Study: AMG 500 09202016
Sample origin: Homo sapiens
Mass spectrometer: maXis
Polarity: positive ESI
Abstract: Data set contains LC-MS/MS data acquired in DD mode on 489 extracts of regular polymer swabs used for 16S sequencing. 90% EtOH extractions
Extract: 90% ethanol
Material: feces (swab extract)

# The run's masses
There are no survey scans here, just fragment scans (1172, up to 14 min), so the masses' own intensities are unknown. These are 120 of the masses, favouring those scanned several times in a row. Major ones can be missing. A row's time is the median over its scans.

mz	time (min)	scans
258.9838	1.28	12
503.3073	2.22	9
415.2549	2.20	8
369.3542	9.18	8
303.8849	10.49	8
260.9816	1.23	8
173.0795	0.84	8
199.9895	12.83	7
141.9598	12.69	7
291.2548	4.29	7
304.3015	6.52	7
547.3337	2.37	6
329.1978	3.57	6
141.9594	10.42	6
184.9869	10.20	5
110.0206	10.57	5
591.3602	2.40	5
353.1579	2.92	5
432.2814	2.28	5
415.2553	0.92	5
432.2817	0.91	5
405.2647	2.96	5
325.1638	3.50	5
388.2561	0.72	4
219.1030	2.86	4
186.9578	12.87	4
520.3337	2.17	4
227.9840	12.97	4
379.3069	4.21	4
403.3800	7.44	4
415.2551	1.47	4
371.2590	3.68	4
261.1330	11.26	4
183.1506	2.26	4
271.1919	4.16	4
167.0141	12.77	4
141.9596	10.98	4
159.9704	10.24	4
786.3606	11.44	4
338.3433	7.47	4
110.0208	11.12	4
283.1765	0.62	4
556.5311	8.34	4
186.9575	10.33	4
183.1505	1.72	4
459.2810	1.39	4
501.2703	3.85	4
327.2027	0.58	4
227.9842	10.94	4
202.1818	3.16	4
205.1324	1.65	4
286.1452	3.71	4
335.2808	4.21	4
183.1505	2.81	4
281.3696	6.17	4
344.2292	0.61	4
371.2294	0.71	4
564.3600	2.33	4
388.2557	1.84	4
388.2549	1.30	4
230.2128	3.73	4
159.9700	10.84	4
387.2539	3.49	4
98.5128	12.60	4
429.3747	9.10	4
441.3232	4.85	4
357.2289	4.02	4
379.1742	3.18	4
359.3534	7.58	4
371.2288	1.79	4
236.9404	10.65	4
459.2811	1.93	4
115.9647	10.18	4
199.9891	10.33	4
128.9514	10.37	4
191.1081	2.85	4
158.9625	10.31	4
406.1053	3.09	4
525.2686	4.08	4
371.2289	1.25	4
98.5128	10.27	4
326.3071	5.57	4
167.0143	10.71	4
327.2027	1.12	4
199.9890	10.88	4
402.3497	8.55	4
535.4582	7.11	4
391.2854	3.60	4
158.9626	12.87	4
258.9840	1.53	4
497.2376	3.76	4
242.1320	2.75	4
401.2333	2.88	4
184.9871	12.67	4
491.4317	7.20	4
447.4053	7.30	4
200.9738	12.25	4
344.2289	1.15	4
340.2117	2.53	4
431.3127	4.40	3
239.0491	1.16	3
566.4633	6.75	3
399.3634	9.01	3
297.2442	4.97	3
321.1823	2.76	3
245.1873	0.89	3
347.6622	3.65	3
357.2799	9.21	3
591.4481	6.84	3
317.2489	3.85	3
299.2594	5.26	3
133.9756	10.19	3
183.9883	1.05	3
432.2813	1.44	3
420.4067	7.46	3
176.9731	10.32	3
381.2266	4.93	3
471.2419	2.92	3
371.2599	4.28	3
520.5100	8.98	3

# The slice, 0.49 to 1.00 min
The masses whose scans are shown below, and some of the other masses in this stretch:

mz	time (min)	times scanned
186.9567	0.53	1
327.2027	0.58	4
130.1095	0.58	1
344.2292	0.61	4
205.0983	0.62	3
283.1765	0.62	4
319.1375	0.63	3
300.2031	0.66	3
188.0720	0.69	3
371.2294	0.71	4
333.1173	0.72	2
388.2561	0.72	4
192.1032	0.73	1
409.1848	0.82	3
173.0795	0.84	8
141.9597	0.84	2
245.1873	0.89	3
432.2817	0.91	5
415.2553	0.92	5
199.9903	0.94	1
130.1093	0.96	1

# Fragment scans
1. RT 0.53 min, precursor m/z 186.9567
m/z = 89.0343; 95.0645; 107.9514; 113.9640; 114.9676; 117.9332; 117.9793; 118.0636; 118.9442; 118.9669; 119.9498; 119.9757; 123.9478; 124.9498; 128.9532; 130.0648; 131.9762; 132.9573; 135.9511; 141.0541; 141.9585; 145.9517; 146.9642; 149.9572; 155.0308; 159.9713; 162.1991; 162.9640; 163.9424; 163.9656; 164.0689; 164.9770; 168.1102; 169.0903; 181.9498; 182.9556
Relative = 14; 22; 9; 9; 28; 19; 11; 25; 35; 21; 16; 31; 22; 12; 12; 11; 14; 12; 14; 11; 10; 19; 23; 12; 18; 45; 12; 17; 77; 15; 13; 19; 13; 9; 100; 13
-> Likely inorganic or metal-containing ion. This scan alone may not settle the call. (p = 0.78)

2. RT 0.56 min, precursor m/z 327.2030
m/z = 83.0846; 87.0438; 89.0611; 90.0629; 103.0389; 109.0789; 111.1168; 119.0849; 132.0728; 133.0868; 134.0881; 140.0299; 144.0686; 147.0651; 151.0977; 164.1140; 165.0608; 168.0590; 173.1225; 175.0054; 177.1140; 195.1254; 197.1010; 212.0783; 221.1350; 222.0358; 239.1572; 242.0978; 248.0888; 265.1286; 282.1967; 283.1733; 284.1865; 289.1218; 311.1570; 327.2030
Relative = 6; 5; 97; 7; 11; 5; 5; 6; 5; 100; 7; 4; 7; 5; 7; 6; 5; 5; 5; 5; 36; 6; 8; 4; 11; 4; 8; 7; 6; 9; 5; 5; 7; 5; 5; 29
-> [M+H]+ of C14H30O8: heptaethylene glycol, OCCOCCOCCOCCOCCOCCOCCO, or an isomer much like it. (p = 0.90). Likely class: Organooxygen compounds.
Peak formulas, by exact mass:
- 327.2030 = precursor
- 265.1286 = C11H21O7+
- 177.1140 = C8H17O4+ (loss of C6H14O4)
- 151.0977 = C6H15O4+ (loss of C8H16O4)
- 147.0651 = C6H11O4+
- 133.0868 = C6H13O3+ (loss of C8H18O5)
- 119.0849 = C9H11+
- 111.1168 = C8H15+
- 103.0389 = C4H7O3+
- 89.0611 = C4H9O2+
- 87.0438 = C4H7O2+
Ranked candidates for C14H30O8 [M+H]+:
- heptaethylene glycol, OCCOCCOCCOCCOCCOCCOCCO: 44%
- not listed: 56%

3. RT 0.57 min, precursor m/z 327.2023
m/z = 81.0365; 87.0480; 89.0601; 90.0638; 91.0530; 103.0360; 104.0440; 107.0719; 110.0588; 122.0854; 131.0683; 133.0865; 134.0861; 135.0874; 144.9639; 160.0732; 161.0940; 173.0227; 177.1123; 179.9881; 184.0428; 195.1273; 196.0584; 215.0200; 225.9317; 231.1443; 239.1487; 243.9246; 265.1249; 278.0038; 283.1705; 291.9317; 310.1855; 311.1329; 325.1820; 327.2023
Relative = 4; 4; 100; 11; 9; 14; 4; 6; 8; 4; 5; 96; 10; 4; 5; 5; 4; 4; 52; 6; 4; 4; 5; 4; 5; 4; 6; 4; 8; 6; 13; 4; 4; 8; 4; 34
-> [M+H]+ of C14H30O8; best candidate, uncertain: heptaethylene glycol, OCCOCCOCCOCCOCCOCCOCCO. This scan alone may not settle the call. (p = 0.62).
Peak formulas, by exact mass:
- 327.2023 = precursor
- 239.1487 = C10H23O6+ (loss of C4H8O2)
- 177.1123 = C8H17O4+ (loss of C6H14O4)
- 133.0865 = C6H13O3+ (loss of C8H18O5)
- 107.0719 = C4H11O3+
- 89.0601 = C4H9O2+
Ranked candidates for C14H30O8 [M+H]+:
- heptaethylene glycol, OCCOCCOCCOCCOCCOCCOCCO: 62%
- not listed: 38%

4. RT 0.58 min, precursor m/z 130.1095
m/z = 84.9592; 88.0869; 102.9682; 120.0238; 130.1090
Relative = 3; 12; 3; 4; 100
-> Ion C4H12N5+, likely [M+H]+ of C4H11N5; structure open. (p = 0.91).
Peak formulas, by exact mass:
- 130.1090 = precursor
- 88.0869 = C3H10N3+ (loss of CH2N2)

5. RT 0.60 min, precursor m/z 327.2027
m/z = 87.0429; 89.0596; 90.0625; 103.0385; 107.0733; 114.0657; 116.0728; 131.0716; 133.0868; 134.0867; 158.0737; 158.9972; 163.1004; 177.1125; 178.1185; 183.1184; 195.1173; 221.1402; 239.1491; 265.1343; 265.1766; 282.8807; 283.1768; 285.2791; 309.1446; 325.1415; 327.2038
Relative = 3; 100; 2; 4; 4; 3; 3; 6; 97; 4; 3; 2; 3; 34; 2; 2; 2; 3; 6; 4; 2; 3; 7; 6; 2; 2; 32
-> Ion formula C14H31O8+; adduct and structure open. (p = 1.00).
Peak formulas, by exact mass:
- 327.2038 = precursor
- 283.1768 = C12H27O7+ (loss of C2H4O)
- 239.1491 = C10H23O6+ (loss of C4H8O2)
- 177.1125 = C8H17O4+ (loss of C6H14O4)
- 133.0868 = C6H13O3+ (loss of C8H18O5)
- 131.0716 = C6H11O3+
- 89.0596 = C4H9O2+

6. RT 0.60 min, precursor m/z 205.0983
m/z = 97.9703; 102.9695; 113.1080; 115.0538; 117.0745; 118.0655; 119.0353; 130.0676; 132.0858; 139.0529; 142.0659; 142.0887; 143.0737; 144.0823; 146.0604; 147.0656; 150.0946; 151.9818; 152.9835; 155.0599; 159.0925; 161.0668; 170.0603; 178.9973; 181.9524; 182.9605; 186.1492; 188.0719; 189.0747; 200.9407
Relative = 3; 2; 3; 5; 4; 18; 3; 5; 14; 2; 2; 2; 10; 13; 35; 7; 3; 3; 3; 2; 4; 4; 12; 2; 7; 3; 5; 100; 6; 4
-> C11H12N2O2, [M+H]+: Tryptophan or an isomer (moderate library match). NC(Cc1c[nH]c2ccccc12)C(=O)O Ambiguous: O=C(O)CNCc1c[nH]c2ccccc12 fits too.
Peak formulas, by exact mass:
- 188.0719 = C11H10NO2+ (loss of NH3)
- 170.0603 = C11H8NO+ (loss of H2O + NH3)
- 159.0925 = C10H11N2+ (loss of CH2O2)
- 146.0604 = C9H8NO+ (loss of C2H5NO)
- 144.0823 = C10H10N+ (loss of CH3NO2)
- 143.0737 = C10H9N+•
- 142.0659 = C10H8N+ (loss of CH5NO2)
- 118.0655 = C8H8N+ (loss of C3H5NO2)
- 115.0538 = C9H7+ (loss of C2H6N2O2)

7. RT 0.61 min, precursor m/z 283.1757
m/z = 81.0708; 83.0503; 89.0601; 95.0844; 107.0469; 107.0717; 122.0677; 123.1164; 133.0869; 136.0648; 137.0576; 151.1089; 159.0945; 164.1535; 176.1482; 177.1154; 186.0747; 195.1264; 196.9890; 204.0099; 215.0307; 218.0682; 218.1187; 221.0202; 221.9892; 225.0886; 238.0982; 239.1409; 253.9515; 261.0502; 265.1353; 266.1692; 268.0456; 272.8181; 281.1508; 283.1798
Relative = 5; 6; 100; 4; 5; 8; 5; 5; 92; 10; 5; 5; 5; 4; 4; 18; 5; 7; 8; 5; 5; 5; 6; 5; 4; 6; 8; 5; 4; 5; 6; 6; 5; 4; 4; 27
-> [M+H]+ of C12H26O7; best candidate, uncertain: Hexaethylene glycol, OCCOCCOCCOCCOCCOCCO. (p = 0.56). Likely class: Organooxygen compounds.
Peak formulas, by exact mass:
- 133.0869 = C6H13O3+ (loss of C6H14O4)
- 123.1164 = C9H15+
- 107.0717 = C4H11O3+ (loss of C8H16O4)
- 89.0601 = C4H9O2+ (loss of C8H18O5)
- 83.0503 = C5H7O+
- 81.0708 = C6H9+
Ranked candidates for C12H26O7 [M+H]+:
- Hexaethylene glycol, OCCOCCOCCOCCOCCOCCO: 56%
- not listed: 44%

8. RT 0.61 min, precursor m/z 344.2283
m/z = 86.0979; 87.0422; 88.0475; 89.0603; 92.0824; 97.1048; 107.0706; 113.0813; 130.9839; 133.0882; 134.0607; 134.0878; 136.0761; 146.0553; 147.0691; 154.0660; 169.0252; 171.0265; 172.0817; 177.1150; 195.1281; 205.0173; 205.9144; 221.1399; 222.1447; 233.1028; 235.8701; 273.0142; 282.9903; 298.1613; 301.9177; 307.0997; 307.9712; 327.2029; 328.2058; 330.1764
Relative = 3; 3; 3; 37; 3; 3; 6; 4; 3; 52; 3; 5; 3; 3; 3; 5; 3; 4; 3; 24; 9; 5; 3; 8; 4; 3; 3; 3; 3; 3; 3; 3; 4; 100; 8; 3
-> Elutes with scan 2, and the two masses fit one molecule, C14H30O8, as [M+H]+ there and [M+NH4]+ here. That would make the ion C14H34NO8+.
Peak formulas, by exact mass:
- 327.2029 = C14H31O8+ (loss of NH3)
- 177.1150 = C11H15NO+•
- 107.0706 = C4H11O3+
- 89.0603 = C4H9O2+

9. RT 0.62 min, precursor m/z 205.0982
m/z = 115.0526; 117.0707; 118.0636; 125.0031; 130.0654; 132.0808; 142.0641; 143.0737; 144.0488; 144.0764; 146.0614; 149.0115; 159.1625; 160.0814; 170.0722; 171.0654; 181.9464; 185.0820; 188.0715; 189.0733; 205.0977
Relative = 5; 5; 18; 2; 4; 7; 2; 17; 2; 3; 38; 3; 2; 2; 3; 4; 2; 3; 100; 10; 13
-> [M+H]+ of C11H12N2O2, probably Tryptophan, NC(Cc1c[nH]c2ccccc12)C(=O)O. (p = 0.79). Likely class: Indoles and derivatives. This scan alone may not settle the call.
Peak formulas, by exact mass:
- 205.0977 = precursor
- 188.0715 = C11H10NO2+ (loss of NH3)
- 146.0614 = C9H8NO+ (loss of C2H5NO)
- 143.0737 = C10H9N+•
- 132.0808 = C9H10N+ (piece *Cc1c[nH]c2ccccc12)
- 117.0707 = C9H9+ (loss of C2H4N2O2)
Ranked candidates for C11H12N2O2 [M+H]+:
- Tryptophan, NC(Cc1c[nH]c2ccccc12)C(=O)O: 79%
- not listed: 21%

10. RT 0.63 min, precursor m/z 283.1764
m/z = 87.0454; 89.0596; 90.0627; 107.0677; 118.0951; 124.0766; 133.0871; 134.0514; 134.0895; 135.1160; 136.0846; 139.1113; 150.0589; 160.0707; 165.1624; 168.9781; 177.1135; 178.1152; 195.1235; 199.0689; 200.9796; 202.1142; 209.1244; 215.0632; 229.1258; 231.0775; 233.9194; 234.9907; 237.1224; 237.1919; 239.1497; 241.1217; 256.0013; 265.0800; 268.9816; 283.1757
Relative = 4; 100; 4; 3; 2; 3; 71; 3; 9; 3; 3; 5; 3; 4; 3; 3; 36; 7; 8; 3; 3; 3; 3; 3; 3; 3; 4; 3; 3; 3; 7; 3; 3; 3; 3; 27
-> Level 3: C12H26O7 | [M+H]+ | Hexaethylene glycol or isomer | OCCOCCOCCOCCOCCOCCO.
Peak formulas, by exact mass:
- 283.1757 = precursor
- 239.1497 = C10H23O6+ (loss of C2H4O)
- 195.1235 = C8H19O5+ (loss of C4H8O2)
- 177.1135 = C8H17O4+ (loss of C4H10O3)
- 133.0871 = C6H13O3+ (loss of C6H14O4)
- 89.0596 = C4H9O2+ (loss of C8H18O5)
- 87.0454 = C4H7O2+

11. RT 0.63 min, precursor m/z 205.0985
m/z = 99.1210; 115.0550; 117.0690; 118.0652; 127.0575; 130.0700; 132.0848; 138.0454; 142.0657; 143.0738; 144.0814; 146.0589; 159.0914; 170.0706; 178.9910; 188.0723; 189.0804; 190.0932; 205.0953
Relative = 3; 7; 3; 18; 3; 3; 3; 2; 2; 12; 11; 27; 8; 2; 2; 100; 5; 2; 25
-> [M+H]+ of Tryptophan (C11H12N2O2); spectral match. NC(Cc1c[nH]c2ccccc12)C(=O)O The isomer O=C(O)CNCc1c[nH]c2ccccc12 fits about as well.
Peak formulas, by exact mass:
- 188.0723 = C11H10NO2+ (loss of NH3)
- 159.0914 = C10H11N2+ (loss of CH2O2)
- 144.0814 = C10H10N+ (loss of CH3NO2)
- 143.0738 = C10H9N+•
- 142.0657 = C10H8N+ (loss of CH5NO2)
- 118.0652 = C8H8N+ (loss of C3H5NO2)
- 115.0550 = C9H7+ (loss of C2H6N2O2)

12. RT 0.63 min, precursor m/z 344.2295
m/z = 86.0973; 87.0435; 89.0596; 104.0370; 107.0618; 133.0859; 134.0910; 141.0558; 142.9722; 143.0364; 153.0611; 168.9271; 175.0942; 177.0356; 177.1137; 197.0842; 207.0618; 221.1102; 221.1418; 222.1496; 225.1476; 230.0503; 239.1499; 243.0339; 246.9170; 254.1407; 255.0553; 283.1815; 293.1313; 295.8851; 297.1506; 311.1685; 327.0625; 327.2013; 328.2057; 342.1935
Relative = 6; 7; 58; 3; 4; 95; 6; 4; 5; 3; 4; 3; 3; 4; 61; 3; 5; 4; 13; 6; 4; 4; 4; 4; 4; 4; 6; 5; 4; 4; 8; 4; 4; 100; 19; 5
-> Appears at about the same time as scan 2, and together they fit one molecule, C14H30O8, as [M+H]+ there and [M+NH4]+ here. [M+NH4]+ of C14H30O8: heptaethylene glycol, OCCOCCOCCOCCOCCOCCOCCO, or an isomer much like it. (p = 0.93).
Peak formulas, by exact mass:
- 327.2013 = C14H31O8+ (loss of NH3)
- 239.1499 = C10H23O6+ (loss of C4H11NO2)
- 177.1137 = C8H17O4+
- 133.0859 = C6H13O3+
- 89.0596 = C4H9O2+
- 87.0435 = C4H7O2+
Ranked candidates for C14H30O8 [M+NH4]+:
- heptaethylene glycol, OCCOCCOCCOCCOCCOCCOCCO: 45%
- not listed: 55%

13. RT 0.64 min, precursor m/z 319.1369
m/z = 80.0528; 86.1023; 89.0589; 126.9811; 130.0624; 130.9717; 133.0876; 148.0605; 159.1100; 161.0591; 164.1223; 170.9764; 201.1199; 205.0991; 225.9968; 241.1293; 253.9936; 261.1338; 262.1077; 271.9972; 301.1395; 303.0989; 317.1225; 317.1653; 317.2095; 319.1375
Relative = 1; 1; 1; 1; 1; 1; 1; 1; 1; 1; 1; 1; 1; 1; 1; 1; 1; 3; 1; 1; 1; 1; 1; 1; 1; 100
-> Tentative composition C12H24NaO8+.

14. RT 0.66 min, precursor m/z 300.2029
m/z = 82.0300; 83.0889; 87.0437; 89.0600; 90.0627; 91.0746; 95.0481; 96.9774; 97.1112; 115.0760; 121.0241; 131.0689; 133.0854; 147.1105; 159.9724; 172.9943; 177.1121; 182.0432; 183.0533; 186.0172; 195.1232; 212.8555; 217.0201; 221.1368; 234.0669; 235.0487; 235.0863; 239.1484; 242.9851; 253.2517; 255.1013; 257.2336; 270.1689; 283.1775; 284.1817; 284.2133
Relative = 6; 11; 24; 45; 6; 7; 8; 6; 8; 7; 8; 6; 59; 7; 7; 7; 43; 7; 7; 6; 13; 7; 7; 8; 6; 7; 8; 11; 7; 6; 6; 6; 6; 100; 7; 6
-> Appears at about the same time as scan 7, and together they fit one molecule, C12H26O7, as [M+H]+ there and [M+NH4]+ here. [M+NH4]+ of C12H26O7; best candidate, uncertain: Hexaethylene glycol, OCCOCCOCCOCCOCCOCCO. (p = 0.56).
Peak formulas, by exact mass:
- 283.1775 = C12H27O7+ (loss of NH3)
- 239.1484 = C10H23O6+ (loss of C2H7NO)
- 195.1232 = C8H19O5+ (loss of C4H11NO2)
- 133.0854 = C6H13O3+
- 115.0760 = C6H11O2+
- 91.0746 = C4H11O2+
- 89.0600 = C4H9O2+
- 87.0437 = C4H7O2+
Ranked candidates for C12H26O7 [M+NH4]+:
- Hexaethylene glycol, OCCOCCOCCOCCOCCOCCO: 56%
- not listed: 44%

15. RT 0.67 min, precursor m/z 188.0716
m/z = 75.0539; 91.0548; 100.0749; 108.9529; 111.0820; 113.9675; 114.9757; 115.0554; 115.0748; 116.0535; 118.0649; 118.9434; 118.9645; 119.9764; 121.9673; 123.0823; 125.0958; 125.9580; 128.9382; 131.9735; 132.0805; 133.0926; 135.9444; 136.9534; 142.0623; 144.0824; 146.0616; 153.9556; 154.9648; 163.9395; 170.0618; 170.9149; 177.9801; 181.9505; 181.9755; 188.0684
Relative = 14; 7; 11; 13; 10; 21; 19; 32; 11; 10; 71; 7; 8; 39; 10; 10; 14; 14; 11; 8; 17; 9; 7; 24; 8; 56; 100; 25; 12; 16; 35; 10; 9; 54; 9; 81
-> Comes out with scan 9, and the two masses fit one molecule, C11H12N2O2, as [M+H]+ there and [M+H-NH3]+ here. Without that clue: Precursor loses H2O to 170.0618, C2H2O to 146.0616, CO2 to 144.0824. Candidate ion formulas, none certain: C11H10NO2+ 0.91. Under C11H10NO2+: fragment formulas: 170.0618 C11H8NO+, 146.0616 C9H8NO+, 144.0824 C10H10N+, 132.0805 C9H10N+, 118.0649 C8H8N+, 115.0554 C9H7+, 91.0548 C7H7+. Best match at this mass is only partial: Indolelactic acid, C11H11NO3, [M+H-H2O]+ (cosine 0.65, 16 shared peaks).

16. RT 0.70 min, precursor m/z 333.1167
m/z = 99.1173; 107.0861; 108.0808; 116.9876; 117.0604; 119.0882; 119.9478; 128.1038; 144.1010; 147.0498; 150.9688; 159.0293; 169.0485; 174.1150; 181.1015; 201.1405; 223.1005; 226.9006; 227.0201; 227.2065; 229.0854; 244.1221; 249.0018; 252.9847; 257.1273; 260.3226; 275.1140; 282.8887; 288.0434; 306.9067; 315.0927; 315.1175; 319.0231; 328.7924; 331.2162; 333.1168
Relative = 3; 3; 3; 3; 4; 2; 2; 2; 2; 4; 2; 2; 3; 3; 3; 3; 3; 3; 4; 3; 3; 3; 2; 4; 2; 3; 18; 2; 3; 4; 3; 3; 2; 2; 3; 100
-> Small ions: 108.0808 C7H10N+, 107.0861 C8H11+, 99.1173 C7H15+.

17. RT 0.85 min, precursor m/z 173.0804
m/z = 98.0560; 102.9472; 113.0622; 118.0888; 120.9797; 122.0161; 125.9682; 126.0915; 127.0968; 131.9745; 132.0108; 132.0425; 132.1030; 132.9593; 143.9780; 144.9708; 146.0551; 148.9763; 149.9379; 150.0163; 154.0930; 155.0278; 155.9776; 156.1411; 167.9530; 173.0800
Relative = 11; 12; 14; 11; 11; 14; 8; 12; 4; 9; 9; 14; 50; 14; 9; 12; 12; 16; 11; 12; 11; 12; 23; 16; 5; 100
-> Tentative composition C6H14NaO4+. The call may need more than this one scan. Much of the strong signal is not assigned to this ion.

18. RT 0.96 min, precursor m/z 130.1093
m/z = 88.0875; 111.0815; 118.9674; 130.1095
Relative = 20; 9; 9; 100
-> Ion C4H12N5+, likely [M+H]+ of C4H11N5; structure open. (p = 0.92).
Peak formulas, by exact mass:
- 130.1095 = precursor
- 88.0875 = C3H10N3+ (loss of CH2N2)

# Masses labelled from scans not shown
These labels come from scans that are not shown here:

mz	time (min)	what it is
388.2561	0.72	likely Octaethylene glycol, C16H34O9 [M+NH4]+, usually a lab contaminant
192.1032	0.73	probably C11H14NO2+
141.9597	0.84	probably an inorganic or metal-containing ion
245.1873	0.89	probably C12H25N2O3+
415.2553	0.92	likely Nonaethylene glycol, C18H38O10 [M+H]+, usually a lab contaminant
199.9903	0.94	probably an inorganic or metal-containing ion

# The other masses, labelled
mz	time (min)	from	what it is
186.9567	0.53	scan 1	probably an inorganic or metal-containing ion
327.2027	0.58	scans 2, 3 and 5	heptaethylene glycol or an isomer, C14H30O8 [M+H]+, usually a lab contaminant
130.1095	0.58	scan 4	probably C4H11N5 [M+H]+
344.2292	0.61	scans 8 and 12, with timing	probably [M+NH4]+ of the molecule that gives 327.2027 (heptaethylene glycol or an isomer), usually a lab contaminant
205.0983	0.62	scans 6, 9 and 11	likely Tryptophan, C11H12N2O2 [M+H]+
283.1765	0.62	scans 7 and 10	tentatively Hexaethylene glycol, C12H26O7 [M+H]+, usually a lab contaminant
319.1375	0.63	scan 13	tentatively C12H24NaO8+
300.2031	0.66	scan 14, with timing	probably [M+NH4]+ of the molecule that gives 283.1765 (tentatively Hexaethylene glycol), usually a lab contaminant
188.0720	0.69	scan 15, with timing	probably [M+H-NH3]+ of the molecule that gives 205.0983 (likely Tryptophan)
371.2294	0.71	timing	probably [M+H]+ of the molecule that gives 388.2561 (likely Octaethylene glycol), usually a lab contaminant
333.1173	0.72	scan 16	unlabelled
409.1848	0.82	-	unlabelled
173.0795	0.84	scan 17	tentatively C6H14NaO4+ (the spectrum may be mixed)
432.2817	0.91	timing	probably [M+NH4]+ of the molecule that gives 415.2553 (likely Nonaethylene glycol), usually a lab contaminant
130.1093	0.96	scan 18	probably C4H11N5 [M+H]+

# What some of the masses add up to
- At 0.58 min, 2 masses probably come from one molecule, heptaethylene glycol or an isomer (C14H30O8), usually a lab contaminant: 327.2027 [M+H]+ and 344.2292 [M+NH4]+.
- At 0.62 min, 2 masses probably come from one molecule, likely Tryptophan (C11H12N2O2): 205.0983 [M+H]+ and 188.0720 [M+H-NH3]+.
- At 0.62 min, 2 masses probably come from one molecule, tentatively Hexaethylene glycol (C12H26O7), usually a lab contaminant: 283.1765 [M+H]+ and 300.2031 [M+NH4]+.
- At 0.72 min, 2 masses probably come from one molecule, likely Octaethylene glycol (C16H34O9), usually a lab contaminant: 388.2561 [M+NH4]+ and 371.2294 [M+H]+.
- At 0.92 min, 2 masses probably come from one molecule, likely Nonaethylene glycol (C18H38O10), usually a lab contaminant: 415.2553 [M+H]+ and 432.2817 [M+NH4]+.